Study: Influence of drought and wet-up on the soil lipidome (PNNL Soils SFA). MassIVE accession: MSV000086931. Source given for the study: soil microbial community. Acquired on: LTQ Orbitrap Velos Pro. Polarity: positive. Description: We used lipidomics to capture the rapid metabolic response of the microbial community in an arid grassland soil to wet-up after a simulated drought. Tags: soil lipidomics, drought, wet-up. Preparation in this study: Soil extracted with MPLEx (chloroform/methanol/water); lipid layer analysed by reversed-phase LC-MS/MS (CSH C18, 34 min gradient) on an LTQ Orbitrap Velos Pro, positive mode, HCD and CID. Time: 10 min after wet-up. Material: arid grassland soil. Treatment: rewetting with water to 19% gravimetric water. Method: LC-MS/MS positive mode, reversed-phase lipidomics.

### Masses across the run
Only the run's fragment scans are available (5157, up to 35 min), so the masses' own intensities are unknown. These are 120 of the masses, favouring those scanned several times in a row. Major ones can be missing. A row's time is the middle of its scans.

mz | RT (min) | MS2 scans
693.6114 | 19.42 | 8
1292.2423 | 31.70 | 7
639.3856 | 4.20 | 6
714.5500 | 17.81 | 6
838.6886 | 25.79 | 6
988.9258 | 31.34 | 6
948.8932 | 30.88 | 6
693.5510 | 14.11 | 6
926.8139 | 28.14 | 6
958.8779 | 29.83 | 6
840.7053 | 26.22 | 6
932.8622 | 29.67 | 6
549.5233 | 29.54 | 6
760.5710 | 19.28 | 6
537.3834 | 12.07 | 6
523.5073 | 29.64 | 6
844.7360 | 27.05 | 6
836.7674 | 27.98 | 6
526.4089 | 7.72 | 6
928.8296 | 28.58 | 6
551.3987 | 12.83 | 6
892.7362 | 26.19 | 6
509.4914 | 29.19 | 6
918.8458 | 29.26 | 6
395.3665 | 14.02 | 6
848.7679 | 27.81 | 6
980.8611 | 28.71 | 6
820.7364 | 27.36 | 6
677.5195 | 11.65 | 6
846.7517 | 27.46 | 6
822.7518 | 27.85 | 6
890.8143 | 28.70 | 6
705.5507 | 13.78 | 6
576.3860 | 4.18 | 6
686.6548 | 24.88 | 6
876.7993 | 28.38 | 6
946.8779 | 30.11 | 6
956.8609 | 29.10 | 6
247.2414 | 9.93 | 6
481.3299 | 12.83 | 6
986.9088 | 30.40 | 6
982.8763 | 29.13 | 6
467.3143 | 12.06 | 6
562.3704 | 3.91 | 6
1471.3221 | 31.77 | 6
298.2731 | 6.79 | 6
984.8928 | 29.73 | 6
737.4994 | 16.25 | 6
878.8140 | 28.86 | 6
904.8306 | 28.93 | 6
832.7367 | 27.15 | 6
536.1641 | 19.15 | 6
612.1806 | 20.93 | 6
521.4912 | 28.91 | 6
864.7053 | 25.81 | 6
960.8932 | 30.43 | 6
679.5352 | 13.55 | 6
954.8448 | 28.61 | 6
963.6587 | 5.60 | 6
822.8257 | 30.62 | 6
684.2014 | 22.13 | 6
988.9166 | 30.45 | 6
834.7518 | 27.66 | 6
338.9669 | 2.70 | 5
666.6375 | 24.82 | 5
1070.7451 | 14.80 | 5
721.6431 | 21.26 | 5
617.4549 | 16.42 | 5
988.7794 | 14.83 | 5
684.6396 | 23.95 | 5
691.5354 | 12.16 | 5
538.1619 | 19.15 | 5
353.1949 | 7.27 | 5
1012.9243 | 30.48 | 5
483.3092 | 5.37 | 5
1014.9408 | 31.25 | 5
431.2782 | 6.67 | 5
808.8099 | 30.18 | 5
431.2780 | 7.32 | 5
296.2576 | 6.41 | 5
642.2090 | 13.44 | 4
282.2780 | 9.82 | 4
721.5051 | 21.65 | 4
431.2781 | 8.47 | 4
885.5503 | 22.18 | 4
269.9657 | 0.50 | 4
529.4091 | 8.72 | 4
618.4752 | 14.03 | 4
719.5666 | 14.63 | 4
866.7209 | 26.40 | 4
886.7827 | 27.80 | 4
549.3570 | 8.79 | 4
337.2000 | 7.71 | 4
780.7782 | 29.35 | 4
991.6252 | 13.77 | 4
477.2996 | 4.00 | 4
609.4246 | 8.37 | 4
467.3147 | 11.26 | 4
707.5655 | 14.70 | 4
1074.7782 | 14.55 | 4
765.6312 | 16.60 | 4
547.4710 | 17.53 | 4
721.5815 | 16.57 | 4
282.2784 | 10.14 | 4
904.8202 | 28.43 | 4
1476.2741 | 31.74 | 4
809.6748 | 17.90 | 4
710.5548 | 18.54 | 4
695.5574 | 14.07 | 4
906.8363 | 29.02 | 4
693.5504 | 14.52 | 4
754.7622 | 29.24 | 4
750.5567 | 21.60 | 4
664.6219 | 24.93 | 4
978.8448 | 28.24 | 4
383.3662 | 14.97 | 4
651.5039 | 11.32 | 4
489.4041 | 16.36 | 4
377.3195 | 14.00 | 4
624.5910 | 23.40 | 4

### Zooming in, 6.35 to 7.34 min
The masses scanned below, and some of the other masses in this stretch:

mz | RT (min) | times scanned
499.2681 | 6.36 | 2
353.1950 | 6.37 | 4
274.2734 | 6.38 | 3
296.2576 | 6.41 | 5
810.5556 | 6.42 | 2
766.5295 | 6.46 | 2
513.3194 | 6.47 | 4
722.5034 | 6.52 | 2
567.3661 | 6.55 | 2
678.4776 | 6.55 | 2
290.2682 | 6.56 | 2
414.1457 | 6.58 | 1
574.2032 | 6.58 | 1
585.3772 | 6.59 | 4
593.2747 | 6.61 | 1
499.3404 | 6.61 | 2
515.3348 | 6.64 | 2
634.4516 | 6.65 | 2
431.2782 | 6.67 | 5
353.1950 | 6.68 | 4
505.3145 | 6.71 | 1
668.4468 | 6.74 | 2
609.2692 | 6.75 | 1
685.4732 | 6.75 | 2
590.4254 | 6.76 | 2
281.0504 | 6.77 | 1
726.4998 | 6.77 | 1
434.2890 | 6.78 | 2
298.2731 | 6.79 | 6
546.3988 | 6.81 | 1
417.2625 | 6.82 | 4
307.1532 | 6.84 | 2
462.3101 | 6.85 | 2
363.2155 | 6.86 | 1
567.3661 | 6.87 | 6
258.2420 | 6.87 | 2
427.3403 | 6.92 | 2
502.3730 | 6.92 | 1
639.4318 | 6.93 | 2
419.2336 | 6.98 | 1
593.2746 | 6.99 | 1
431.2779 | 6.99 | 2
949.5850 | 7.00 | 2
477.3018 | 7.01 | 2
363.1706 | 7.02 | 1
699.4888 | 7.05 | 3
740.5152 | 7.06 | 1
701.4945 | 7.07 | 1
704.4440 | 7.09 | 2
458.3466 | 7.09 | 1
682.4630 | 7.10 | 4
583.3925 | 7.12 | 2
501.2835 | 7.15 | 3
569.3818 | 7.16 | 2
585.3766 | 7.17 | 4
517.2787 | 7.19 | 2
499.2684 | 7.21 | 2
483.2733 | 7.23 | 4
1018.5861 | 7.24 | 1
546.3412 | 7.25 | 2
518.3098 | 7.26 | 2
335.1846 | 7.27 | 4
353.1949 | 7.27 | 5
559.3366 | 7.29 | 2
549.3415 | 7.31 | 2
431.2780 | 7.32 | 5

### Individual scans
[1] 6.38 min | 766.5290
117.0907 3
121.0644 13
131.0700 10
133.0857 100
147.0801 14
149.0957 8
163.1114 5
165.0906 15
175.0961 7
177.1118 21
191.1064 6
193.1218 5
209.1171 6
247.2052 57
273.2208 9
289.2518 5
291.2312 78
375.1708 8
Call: [M+NH4]+ of C39H72O13; a weak lead is CCCCCCCCCc1ccc(OCCOCCOCCOCCOCCOCCOCCOCCOCCOCCOCCOCCO)cc1 or something close to it. Confidence 0.53. Class: Phenol ethers.
Peak assignments: 121.0644 C8H9O+ | 131.0700 C6H11O3+ | 133.0857 C6H13O3+ | 147.0801 C10H11O+ | 149.0957 C10H13O+ | 163.1114 C11H15O+ | 165.0906 C10H13O2+ | 175.0961 C8H15O4+ | 177.1118 C8H17O4+ | 191.1064 C12H15O2+ | 193.1218 C12H17O2+ | 209.1171 C12H17O3+ | 247.2052 C17H27O+ | 273.2208 C19H29O+ | 289.2518 C20H33O+ | 291.2312 C19H31O2+
Chance of each structure for C39H72O13 [M+NH4]+: 0.36 CCCCCCCCCc1ccc(OCCOCCOCCOCCOCCOCCOCCOCCOCCOCCOCCOCCO)cc1 | 0.04 CCC(C)CCC(CC)c1ccc(OCCOCCOCCOCCOCCOCCOCCOCCOCCOCCOCCOCCO)cc1 | 0.03 CCCCCCC(C)(C)c1ccc(OCCOCCOCCOCCOCCOCCOCCOCCOCCOCCOCCOCCO)cc1 | 0.57 other

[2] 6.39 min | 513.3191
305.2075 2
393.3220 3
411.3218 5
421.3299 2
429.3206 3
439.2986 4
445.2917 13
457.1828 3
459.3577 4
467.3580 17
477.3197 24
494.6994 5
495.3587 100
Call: Composition C31H45O6+; not identified further. This scan alone may not settle the call. Much of the strong signal is not assigned to this ion.

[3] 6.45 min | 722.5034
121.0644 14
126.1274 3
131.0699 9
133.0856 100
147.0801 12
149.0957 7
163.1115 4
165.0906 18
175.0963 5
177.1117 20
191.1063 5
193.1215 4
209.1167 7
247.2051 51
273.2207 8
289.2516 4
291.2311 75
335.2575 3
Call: [M+NH4]+ of C37H68O12; a weak lead is CCCCCCCCCc1ccc(OCCOCCOCCOCCOCCOCCOCCOCCOCCOCCOCCO)cc1 or something close to it. Confidence 0.53. Class: Phenol ethers.
Peak assignments: 121.0644 C8H9O+ | 131.0699 C6H11O3+ | 133.0856 C6H13O3+ | 147.0801 C10H11O+ | 149.0957 C10H13O+ | 163.1115 C11H15O+ | 165.0906 C10H13O2+ | 175.0963 C8H15O4+ | 177.1117 C8H17O4+ | 191.1063 C12H15O2+ | 193.1215 C12H17O2+ | 209.1167 C12H17O3+ | 247.2051 C17H27O+ | 273.2207 C19H29O+ | 291.2311 C19H31O2+
Chance of each structure for C37H68O12 [M+NH4]+: 0.39 CCCCCCCCCc1ccc(OCCOCCOCCOCCOCCOCCOCCOCCOCCOCCOCCO)cc1 | 0.05 CCCCCCC(C)(C)c1ccc(OCCOCCOCCOCCOCCOCCOCCOCCOCCOCCOCCO)cc1 | 0.05 CCC(C)CCC(CC)c1ccc(OCCOCCOCCOCCOCCOCCOCCOCCOCCOCCOCCO)cc1 | 0.04 CCCCCC(C)(CC)c1ccc(OCCOCCOCCOCCOCCOCCOCCOCCOCCOCCOCCO)cc1 | 0.47 other

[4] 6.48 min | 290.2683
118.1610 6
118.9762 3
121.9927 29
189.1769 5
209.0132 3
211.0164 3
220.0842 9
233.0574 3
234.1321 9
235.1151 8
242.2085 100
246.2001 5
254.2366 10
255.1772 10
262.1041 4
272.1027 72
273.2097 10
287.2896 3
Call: Tentative composition C16H36NO3+. Much of the strong signal is not assigned to this ion.

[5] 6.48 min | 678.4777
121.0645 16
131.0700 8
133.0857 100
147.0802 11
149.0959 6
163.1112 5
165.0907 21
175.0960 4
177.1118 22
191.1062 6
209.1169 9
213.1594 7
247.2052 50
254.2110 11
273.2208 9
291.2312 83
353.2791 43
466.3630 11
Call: [M+NH4]+ of C35H64O11; a weak lead is CCCCCCCCCc1ccc(OCCOCCOCCOCCOCCOCCOCCOCCOCCOCCO)cc1 or something close to it. Confidence 0.52. Class: Phenol ethers.
Peak assignments: 121.0645 C8H9O+ | 131.0700 C6H11O3+ | 133.0857 C6H13O3+ | 147.0802 C10H11O+ | 149.0959 C10H13O+ | 163.1112 C11H15O+ | 165.0907 C10H13O2+ | 175.0960 C8H15O4+ | 177.1118 C8H17O4+ | 191.1062 C12H15O2+ | 209.1169 C12H17O3+ | 247.2052 C17H27O+ | 254.2110 C15H28NO2+ | 273.2208 C19H29O+ | 291.2312 C19H31O2+ | 466.3630 C28H50O5+•
Chance of each structure for C35H64O11 [M+NH4]+: 0.34 CCCCCCCCCc1ccc(OCCOCCOCCOCCOCCOCCOCCOCCOCCOCCO)cc1 | 0.06 CC(C)CC(C)CC(C)c1ccc(OCCOCCOCCOCCOCCOCCOCCOCCOCCOCCO)cc1 | 0.06 CCC(C)CCC(CC)c1ccc(OCCOCCOCCOCCOCCOCCOCCOCCOCCOCCO)cc1 | 0.04 CCCCCCC(C)(C)c1ccc(OCCOCCOCCOCCOCCOCCOCCOCCOCCOCCO)cc1 | 0.03 CC(C)CCCCCCc1ccc(OCCOCCOCCOCCOCCOCCOCCOCCOCCOCCO)cc1 | 0.47 other

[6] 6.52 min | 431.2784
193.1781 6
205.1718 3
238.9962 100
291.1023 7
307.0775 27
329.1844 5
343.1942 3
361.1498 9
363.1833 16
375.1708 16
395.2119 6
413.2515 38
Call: Tentative composition C26H39O5+. This scan alone may not settle the call. Much of the strong signal is not assigned to this ion.

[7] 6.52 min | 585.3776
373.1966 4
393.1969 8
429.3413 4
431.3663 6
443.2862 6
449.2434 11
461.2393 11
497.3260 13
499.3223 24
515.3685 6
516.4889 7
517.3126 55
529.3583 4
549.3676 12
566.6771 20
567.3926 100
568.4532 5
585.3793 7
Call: Composition C35H53O7+; not identified further. This scan alone may not settle the call. Much of the strong signal is not assigned to this ion.

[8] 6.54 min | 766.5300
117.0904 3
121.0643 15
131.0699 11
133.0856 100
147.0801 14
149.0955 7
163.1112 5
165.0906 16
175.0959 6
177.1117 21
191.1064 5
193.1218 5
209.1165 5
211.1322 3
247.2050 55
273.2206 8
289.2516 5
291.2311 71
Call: [M+NH4]+ of C39H72O13; a weak lead is CCCCCCCCCc1ccc(OCCOCCOCCOCCOCCOCCOCCOCCOCCOCCOCCOCCO)cc1 or something close to it. Confidence 0.53. Class: Phenol ethers.
Peak assignments: 121.0643 C8H9O+ | 131.0699 C6H11O3+ | 133.0856 C6H13O3+ | 147.0801 C10H11O+ | 149.0955 C10H13O+ | 163.1112 C11H15O+ | 165.0906 C10H13O2+ | 175.0959 C8H15O4+ | 177.1117 C8H17O4+ | 191.1064 C12H15O2+ | 193.1218 C12H17O2+ | 209.1165 C12H17O3+ | 247.2050 C17H27O+ | 273.2206 C19H29O+ | 289.2516 C20H33O+ | 291.2311 C19H31O2+
Chance of each structure for C39H72O13 [M+NH4]+: 0.36 CCCCCCCCCc1ccc(OCCOCCOCCOCCOCCOCCOCCOCCOCCOCCOCCOCCO)cc1 | 0.04 CCC(C)CCC(CC)c1ccc(OCCOCCOCCOCCOCCOCCOCCOCCOCCOCCOCCOCCO)cc1 | 0.03 CCCCCCC(C)(C)c1ccc(OCCOCCOCCOCCOCCOCCOCCOCCOCCOCCOCCOCCO)cc1 | 0.57 other

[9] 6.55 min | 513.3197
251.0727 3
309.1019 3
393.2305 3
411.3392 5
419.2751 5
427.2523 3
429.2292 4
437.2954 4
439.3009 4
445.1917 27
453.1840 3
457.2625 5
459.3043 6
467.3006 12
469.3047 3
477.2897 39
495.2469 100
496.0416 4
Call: Composition C31H45O6+; not identified further. This scan alone may not settle the call. Much of the strong signal is not assigned to this ion.

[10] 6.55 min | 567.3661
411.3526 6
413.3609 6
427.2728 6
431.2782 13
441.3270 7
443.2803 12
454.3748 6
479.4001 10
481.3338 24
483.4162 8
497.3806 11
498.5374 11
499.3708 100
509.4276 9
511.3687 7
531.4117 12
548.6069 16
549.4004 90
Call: Composition C35H51O6+; not identified further. This scan alone may not settle the call. Much of the strong signal is not assigned to this ion.

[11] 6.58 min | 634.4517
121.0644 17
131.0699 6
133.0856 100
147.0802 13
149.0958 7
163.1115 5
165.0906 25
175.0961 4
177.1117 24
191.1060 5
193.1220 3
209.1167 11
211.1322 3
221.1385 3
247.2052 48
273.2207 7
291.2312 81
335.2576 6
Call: Tentatively Nonoxynol-9, CCCCCCCCCc1ccc(OCCOCCOCCOCCOCCOCCOCCOCCOCCO)cc1 (C33H60O10, [M+NH4]+). Confidence 0.52. Class: Phenol ethers.
Peak assignments: 121.0644 C8H9O+ | 131.0699 C6H11O3+ | 133.0856 C6H13O3+ | 147.0802 C10H11O+ | 149.0958 C10H13O+ | 163.1115 C11H15O+ | 165.0906 C10H13O2+ | 177.1117 C8H17O4+ | 191.1060 C12H15O2+ | 209.1167 C12H17O3+ | 247.2052 C17H27O+ | 273.2207 C19H29O+ | 291.2312 C19H31O2+ | 335.2576 C21H35O3+
Chance of each structure for C33H60O10 [M+NH4]+: 0.52 Nonoxynol-9, CCCCCCCCCc1ccc(OCCOCCOCCOCCOCCOCCOCCOCCOCCO)cc1 | 0.07 CCC(C)CCC(CC)c1ccc(OCCOCCOCCOCCOCCOCCOCCOCCOCCO)cc1 | 0.06 CCC(C)CC(C)(CC)c1ccc(OCCOCCOCCOCCOCCOCCOCCOCCOCCO)cc1 | 0.05 CCCCCCC(C)(C)c1ccc(OCCOCCOCCOCCOCCOCCOCCOCCOCCO)cc1 | 0.30 other

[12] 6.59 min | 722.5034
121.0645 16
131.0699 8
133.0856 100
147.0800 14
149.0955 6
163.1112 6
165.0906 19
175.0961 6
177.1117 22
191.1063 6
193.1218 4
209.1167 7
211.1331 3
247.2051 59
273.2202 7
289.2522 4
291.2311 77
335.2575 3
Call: [M+NH4]+ of C37H68O12; a weak lead is CCCCCCCCCc1ccc(OCCOCCOCCOCCOCCOCCOCCOCCOCCOCCOCCO)cc1 or something close to it. Confidence 0.53. Class: Phenol ethers.
Peak assignments: 121.0645 C8H9O+ | 131.0699 C6H11O3+ | 133.0856 C6H13O3+ | 147.0800 C10H11O+ | 149.0955 C10H13O+ | 163.1112 C11H15O+ | 165.0906 C10H13O2+ | 175.0961 C8H15O4+ | 177.1117 C8H17O4+ | 191.1063 C12H15O2+ | 193.1218 C12H17O2+ | 209.1167 C12H17O3+ | 247.2051 C17H27O+ | 273.2202 C19H29O+ | 291.2311 C19H31O2+
Chance of each structure for C37H68O12 [M+NH4]+: 0.39 CCCCCCCCCc1ccc(OCCOCCOCCOCCOCCOCCOCCOCCOCCOCCOCCO)cc1 | 0.05 CCCCCCC(C)(C)c1ccc(OCCOCCOCCOCCOCCOCCOCCOCCOCCOCCOCCO)cc1 | 0.05 CCC(C)CCC(CC)c1ccc(OCCOCCOCCOCCOCCOCCOCCOCCOCCOCCOCCO)cc1 | 0.04 CCCCCC(C)(CC)c1ccc(OCCOCCOCCOCCOCCOCCOCCOCCOCCOCCOCCO)cc1 | 0.47 other

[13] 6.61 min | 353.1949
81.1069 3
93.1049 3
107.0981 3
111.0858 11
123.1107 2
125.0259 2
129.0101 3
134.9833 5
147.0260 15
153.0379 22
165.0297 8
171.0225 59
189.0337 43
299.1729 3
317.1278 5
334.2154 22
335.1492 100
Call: Composition C19H29O6+; not identified further. This scan alone may not settle the call. Much of the strong signal is not assigned to this ion.

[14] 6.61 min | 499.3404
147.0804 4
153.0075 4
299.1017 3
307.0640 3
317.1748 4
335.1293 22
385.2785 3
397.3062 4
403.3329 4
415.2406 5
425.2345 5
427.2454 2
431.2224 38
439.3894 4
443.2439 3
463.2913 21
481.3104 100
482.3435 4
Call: Tentative composition C31H47O5+. This scan alone may not settle the call. Much of the strong signal is not assigned to this ion.

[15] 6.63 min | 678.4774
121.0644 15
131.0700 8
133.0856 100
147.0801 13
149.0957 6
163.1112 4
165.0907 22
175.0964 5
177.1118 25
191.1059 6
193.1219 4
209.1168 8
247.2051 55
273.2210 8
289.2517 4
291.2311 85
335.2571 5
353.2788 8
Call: [M+NH4]+ of C35H64O11; a weak lead is CCCCCCCCCc1ccc(OCCOCCOCCOCCOCCOCCOCCOCCOCCOCCO)cc1 or something close to it. Confidence 0.53. Class: Phenol ethers.
Peak assignments: 121.0644 C8H9O+ | 131.0700 C6H11O3+ | 133.0856 C6H13O3+ | 147.0801 C10H11O+ | 149.0957 C10H13O+ | 163.1112 C11H15O+ | 165.0907 C10H13O2+ | 175.0964 C8H15O4+ | 177.1118 C8H17O4+ | 191.1059 C12H15O2+ | 209.1168 C12H17O3+ | 247.2051 C17H27O+ | 273.2210 C19H29O+ | 291.2311 C19H31O2+ | 335.2571 C21H35O3+
Chance of each structure for C35H64O11 [M+NH4]+: 0.34 CCCCCCCCCc1ccc(OCCOCCOCCOCCOCCOCCOCCOCCOCCOCCO)cc1 | 0.06 CC(C)CC(C)CC(C)c1ccc(OCCOCCOCCOCCOCCOCCOCCOCCOCCOCCO)cc1 | 0.06 CCC(C)CCC(CC)c1ccc(OCCOCCOCCOCCOCCOCCOCCOCCOCCOCCO)cc1 | 0.04 CCCCCCC(C)(C)c1ccc(OCCOCCOCCOCCOCCOCCOCCOCCOCCOCCO)cc1 | 0.03 CC(C)CCCCCCc1ccc(OCCOCCOCCOCCOCCOCCOCCOCCOCCOCCO)cc1 | 0.47 other

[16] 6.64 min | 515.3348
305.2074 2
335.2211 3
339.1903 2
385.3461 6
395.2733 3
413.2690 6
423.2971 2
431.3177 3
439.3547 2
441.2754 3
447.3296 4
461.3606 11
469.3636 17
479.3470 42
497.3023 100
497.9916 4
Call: Composition C31H47O6+; not identified further. This scan alone may not settle the call. Much of the strong signal is not assigned to this ion.

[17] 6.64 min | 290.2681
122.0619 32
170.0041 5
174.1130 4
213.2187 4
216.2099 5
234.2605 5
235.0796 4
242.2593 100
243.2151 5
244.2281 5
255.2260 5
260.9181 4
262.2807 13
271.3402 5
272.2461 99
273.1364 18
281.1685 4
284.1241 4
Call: Tentative composition C16H36NO3+. Much of the strong signal is not assigned to this ion.

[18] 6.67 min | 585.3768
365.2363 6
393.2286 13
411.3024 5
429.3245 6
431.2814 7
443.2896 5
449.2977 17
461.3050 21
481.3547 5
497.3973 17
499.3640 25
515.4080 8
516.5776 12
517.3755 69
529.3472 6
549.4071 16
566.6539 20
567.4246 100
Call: Composition C35H53O7+; not identified further. This scan alone may not settle the call. Much of the strong signal is not assigned to this ion.

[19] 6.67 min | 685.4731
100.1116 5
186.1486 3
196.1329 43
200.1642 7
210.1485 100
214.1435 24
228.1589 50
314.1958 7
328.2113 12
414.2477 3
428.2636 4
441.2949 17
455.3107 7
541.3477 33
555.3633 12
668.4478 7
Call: C35H65N4O9+; most likely C35H61N3O9 as [M+NH4]+. No structure assigned. Confidence 0.97. Class: Peptidomimetics.
Peak assignments: 100.1116 C6H14N+ | 196.1329 C11H18NO2+ | 200.1642 C11H22NO2+ | 210.1485 C12H20NO2+ | 214.1435 C11H20NO3+ | 228.1589 C12H22NO3+ | 314.1958 C16H28NO5+ | 328.2113 C17H30NO5+ | 441.2949 C23H41N2O6+ | 455.3107 C24H43N2O6+ | 541.3477 C28H49N2O8+ (loss of C7H16N2O) | 555.3633 C29H51N2O8+ (loss of C6H14N2O) | 668.4478 C35H62N3O9+ (loss of NH3)
Chance of each structure for C35H61N3O9 [M+NH4]+: 0.10 Enniatin A1, CCC(C)C1C(=O)OC(C(C)C)C(=O)N(C)C(C(C)CC)C(=O)OC(C(C)C)C(=O)N(C)C(C(C)C)C(=O)OC(C(C)C)C(=O)N1C | 0.03 CCC(C)C1C(=O)OC(C(C)C)C(=O)N(C)C(CC(C)C)C(=O)OC(C(C)C)C(=O)N(C)C(C(C)C)C(=O)OC(C(C)C)C(=O)N1C | 0.87 other

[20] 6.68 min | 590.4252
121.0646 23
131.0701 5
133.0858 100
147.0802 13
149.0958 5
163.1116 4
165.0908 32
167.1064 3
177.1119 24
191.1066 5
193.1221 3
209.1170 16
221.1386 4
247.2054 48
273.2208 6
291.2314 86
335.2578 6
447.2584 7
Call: [M+NH4]+ of C31H56O9; a weak lead is CCCCCCCCCc1ccc(OCCOCCOCCOCCOCCOCCOCCOCCO)cc1 or something close to it. Confidence 0.52.
Peak assignments: 121.0646 C8H9O+ | 131.0701 C6H11O3+ | 147.0802 C10H11O+ | 149.0958 C10H13O+ | 163.1116 C11H15O+ | 165.0908 C10H13O2+ | 191.1066 C12H15O2+ | 209.1170 C12H17O3+ | 247.2054 C17H27O+ | 273.2208 C19H29O+ | 291.2314 C19H31O2+ | 447.2584 C22H39O9+ (loss of C9H21N)
Chance of each structure for C31H56O9 [M+NH4]+: 0.32 CCCCCCCCCc1ccc(OCCOCCOCCOCCOCCOCCOCCOCCO)cc1 | 0.06 CCCCCCC(C)(C)c1ccc(OCCOCCOCCOCCOCCOCCOCCOCCO)cc1 | 0.04 CCC(C)CCC(CC)c1ccc(OCCOCCOCCOCCOCCOCCOCCOCCO)cc1 | 0.04 CCCCC(CCCC)c1ccc(OCCOCCOCCOCCOCCOCCOCCOCCO)cc1 | 0.03 CCCCCC(C)(CC)c1ccc(OCCOCCOCCOCCOCCOCCOCCOCCO)cc1 | 0.51 other

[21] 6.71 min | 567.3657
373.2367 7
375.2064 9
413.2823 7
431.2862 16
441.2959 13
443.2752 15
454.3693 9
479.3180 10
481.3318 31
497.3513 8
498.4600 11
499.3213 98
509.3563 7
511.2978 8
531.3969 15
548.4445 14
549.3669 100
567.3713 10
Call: Composition C35H51O6+; not identified further. This scan alone may not settle the call.

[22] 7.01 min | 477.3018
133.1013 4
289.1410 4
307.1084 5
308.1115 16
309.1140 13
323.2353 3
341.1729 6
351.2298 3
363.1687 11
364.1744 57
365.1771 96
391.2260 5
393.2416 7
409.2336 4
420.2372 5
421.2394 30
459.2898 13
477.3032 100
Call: Mass differences fit H2O to 459.2898, C4H8 to 421.2394.

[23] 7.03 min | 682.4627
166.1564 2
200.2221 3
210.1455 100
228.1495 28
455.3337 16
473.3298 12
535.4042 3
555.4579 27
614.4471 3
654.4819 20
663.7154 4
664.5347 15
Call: Tentative composition C36H64N3O9+.

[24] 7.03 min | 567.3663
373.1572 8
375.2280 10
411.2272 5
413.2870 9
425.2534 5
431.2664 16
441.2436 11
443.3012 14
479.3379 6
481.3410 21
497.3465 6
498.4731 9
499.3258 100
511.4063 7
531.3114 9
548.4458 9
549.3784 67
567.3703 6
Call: Composition C35H51O6+; not identified further. This scan alone may not settle the call. Much of the strong signal is not assigned to this ion.

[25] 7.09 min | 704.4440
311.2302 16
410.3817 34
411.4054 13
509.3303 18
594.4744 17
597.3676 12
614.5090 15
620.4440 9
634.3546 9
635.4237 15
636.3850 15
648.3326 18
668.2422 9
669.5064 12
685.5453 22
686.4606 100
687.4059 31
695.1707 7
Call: Composition C36H63N3NaO9+; not identified further. Another ion of the same compound would help confirm this.

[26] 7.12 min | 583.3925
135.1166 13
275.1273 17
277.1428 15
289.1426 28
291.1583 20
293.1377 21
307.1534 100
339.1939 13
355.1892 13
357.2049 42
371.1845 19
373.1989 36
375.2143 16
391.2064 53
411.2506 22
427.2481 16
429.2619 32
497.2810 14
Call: Fragments with one fitting formula: 135.1166 C10H15+.

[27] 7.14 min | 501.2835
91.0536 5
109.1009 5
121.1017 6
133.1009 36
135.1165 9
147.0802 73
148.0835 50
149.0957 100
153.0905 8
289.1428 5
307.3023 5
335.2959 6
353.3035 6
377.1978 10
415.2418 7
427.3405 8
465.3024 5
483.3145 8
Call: C29H41O7+; most likely C29H40O7 as [M+H]+. No structure assigned. Confidence 0.73.
Peak assignments: 91.0536 C7H7+ | 109.1009 C8H13+ | 121.1017 C9H13+ | 133.1009 C10H13+ | 135.1165 C10H15+ | 147.0802 C10H11O+ | 149.0957 C10H13O+ | 153.0905 C9H13O2+ | 289.1428 C17H21O4+

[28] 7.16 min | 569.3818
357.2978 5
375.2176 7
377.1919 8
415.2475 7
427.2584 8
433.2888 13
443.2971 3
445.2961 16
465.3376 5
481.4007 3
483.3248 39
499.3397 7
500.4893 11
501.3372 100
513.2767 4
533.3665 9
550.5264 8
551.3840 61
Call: Tentative composition C35H53O6+. Confidence 0.53.
Peak assignments: 357.2978 C21H41O4+ | 375.2176 C22H31O5+ (loss of C13H22O) | 415.2475 C25H35O5+ (loss of C10H18O) | 445.2961 C27H41O5+ (loss of C8H12O) | 465.3376 C31H45O3+ (loss of C4H8O3) | 483.3248 C34H43O2+ | 499.3397 C31H47O5+ (loss of C4H6O) | 501.3372 C34H45O3+
Chance of each structure for C35H52O6 [M+H]+: 0.08 C=C(C)C(O)CCC1(C)C(CC=C(C)C)CC2(CC=C(C)C)C(=O)C1(C(=O)C(C)C)C(=O)C1=C2OC(C(C)(C)O)C1 | 0.07 C=C(C)C(O)CCC1(C)C(CC=C(C)C)CC2(CC=C(C)C)C(=O)C3=C(OC(C(C)(C)O)C3)C1(C(=O)C(C)C)C2=O | 0.85 other

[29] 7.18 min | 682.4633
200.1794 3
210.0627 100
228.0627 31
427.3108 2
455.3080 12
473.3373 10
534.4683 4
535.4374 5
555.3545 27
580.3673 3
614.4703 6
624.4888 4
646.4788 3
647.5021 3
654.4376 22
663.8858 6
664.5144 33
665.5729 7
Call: [M+H]+ of C36H63N3O9; a weak lead is Enniatin A, CCC(C)C1C(=O)OC(C(C)C)C(=O)N(C)C(C(C)CC)C(=O)OC(C(C)C)C(=O)N(C)C(C(C)CC)C(=O)OC(C(C)C)C(=O)N1C or something close to it. Confidence 0.70. Class: Peptidomimetics. This scan alone may not settle the call.
Peak assignments: 210.0627 C9H10N2O4+• | 228.0627 C10H12O6+• | 473.3373 C28H45N2O4+ | 555.3545 C33H49NO6+•

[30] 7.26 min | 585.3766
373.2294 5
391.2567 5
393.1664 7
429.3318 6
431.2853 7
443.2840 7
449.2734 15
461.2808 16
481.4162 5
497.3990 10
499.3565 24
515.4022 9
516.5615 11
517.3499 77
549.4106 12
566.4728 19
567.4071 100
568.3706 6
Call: Composition C35H53O7+; not identified further. This scan alone may not settle the call. Much of the strong signal is not assigned to this ion.

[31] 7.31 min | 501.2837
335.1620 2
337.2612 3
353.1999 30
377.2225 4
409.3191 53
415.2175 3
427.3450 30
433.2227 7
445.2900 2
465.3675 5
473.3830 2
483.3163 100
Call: Tentative composition C29H41O7+. This scan alone may not settle the call. Much of the strong signal is not assigned to this ion.

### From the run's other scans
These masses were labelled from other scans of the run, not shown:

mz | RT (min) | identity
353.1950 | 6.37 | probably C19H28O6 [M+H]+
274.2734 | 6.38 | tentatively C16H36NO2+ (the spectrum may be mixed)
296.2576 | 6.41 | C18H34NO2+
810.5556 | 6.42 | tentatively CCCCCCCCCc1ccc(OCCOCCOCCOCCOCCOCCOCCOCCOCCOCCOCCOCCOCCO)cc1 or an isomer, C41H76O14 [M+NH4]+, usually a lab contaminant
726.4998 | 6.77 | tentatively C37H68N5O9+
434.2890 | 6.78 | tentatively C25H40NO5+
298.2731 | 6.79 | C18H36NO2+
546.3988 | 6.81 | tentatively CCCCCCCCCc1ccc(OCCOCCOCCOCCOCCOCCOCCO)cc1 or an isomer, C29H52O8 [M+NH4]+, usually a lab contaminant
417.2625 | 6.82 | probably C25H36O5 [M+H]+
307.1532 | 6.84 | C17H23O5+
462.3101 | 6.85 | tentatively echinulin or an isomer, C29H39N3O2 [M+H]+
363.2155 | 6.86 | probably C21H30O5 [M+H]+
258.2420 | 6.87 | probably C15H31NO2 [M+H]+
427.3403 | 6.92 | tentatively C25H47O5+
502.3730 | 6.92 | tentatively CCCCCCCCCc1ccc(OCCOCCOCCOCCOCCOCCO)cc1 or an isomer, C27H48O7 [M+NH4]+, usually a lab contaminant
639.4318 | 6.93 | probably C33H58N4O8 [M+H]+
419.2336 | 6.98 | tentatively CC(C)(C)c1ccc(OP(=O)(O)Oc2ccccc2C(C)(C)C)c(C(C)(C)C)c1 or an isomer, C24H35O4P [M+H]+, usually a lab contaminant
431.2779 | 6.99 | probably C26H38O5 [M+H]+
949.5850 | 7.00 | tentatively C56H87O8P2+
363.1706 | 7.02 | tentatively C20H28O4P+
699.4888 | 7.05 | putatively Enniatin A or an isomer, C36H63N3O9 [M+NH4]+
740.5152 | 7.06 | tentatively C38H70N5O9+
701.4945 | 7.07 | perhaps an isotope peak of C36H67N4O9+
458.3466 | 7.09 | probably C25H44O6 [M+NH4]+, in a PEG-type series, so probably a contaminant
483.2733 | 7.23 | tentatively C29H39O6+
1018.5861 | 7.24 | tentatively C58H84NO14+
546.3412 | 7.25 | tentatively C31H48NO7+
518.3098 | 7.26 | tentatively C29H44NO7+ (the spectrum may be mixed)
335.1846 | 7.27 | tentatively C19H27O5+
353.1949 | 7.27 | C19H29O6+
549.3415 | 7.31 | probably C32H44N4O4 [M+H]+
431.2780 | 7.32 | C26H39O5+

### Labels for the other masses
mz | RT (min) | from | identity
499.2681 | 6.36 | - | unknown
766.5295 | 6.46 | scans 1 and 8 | tentatively CCCCCCCCCc1ccc(OCCOCCOCCOCCOCCOCCOCCOCCOCCOCCOCCOCCO)cc1 or an isomer, C39H72O13 [M+NH4]+, usually a lab contaminant
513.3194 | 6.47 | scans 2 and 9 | probably C31H45O6+ (the spectrum may be mixed)
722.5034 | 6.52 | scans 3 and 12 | tentatively CCCCCCCCCc1ccc(OCCOCCOCCOCCOCCOCCOCCOCCOCCOCCOCCO)cc1 or an isomer, C37H68O12 [M+NH4]+, usually a lab contaminant
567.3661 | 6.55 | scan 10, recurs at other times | probably C35H51O6+ (the spectrum may be mixed) (perhaps background, or a peak's tail)
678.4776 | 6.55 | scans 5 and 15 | tentatively CCCCCCCCCc1ccc(OCCOCCOCCOCCOCCOCCOCCOCCOCCOCCO)cc1 or an isomer, C35H64O11 [M+NH4]+, usually a lab contaminant
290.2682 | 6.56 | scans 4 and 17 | tentatively C16H36NO3+ (the spectrum may be mixed)
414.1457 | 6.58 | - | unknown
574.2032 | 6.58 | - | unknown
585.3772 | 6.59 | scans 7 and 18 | probably C35H53O7+ (the spectrum may be mixed)
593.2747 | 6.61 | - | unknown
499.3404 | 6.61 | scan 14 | tentatively C31H47O5+ (the spectrum may be mixed)
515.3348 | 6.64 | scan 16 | probably C31H47O6+ (the spectrum may be mixed)
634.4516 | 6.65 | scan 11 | tentatively Nonoxynol-9, C33H60O10 [M+NH4]+, usually a lab contaminant
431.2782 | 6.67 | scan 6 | tentatively C26H39O5+ (the spectrum may be mixed)
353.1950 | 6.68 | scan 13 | probably C19H29O6+ (the spectrum may be mixed)
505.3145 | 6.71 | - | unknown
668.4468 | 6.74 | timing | probably [M+H]+ of the molecule that gives 685.4732 (C35H61N3O9)
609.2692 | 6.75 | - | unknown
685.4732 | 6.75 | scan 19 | probably C35H61N3O9 [M+NH4]+
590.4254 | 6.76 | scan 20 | tentatively CCCCCCCCCc1ccc(OCCOCCOCCOCCOCCOCCOCCOCCO)cc1 or an isomer, C31H56O9 [M+NH4]+, usually a lab contaminant
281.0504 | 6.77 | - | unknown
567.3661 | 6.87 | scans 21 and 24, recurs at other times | probably C35H51O6+ (perhaps background, or a peak's tail)
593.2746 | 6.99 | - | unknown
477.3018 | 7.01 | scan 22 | unknown
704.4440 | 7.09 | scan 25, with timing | probably [M+Na]+ of the molecule that gives 699.4888 (putatively Enniatin A or an isomer)
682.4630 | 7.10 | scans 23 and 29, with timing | probably [M+H]+ of the molecule that gives 699.4888 (putatively Enniatin A or an isomer)
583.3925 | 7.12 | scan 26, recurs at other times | unknown (perhaps background, or a peak's tail)
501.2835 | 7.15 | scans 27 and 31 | probably C29H40O7 [M+H]+
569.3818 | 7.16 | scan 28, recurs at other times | tentatively C35H53O6+ (perhaps background, or a peak's tail)
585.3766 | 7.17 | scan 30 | probably C35H53O7+ (the spectrum may be mixed)
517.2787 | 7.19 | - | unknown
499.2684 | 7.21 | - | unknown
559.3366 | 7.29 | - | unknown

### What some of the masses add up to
- At 6.75 min, 2 masses probably come from one molecule, C35H61N3O9: 685.4732 [M+NH4]+ and 668.4468 [M+H]+.
- At 7.05 min, 3 masses probably come from one molecule, putatively Enniatin A or an isomer (C36H63N3O9): 699.4888 [M+NH4]+, 682.4630 [M+H]+ and 704.4440 [M+Na]+.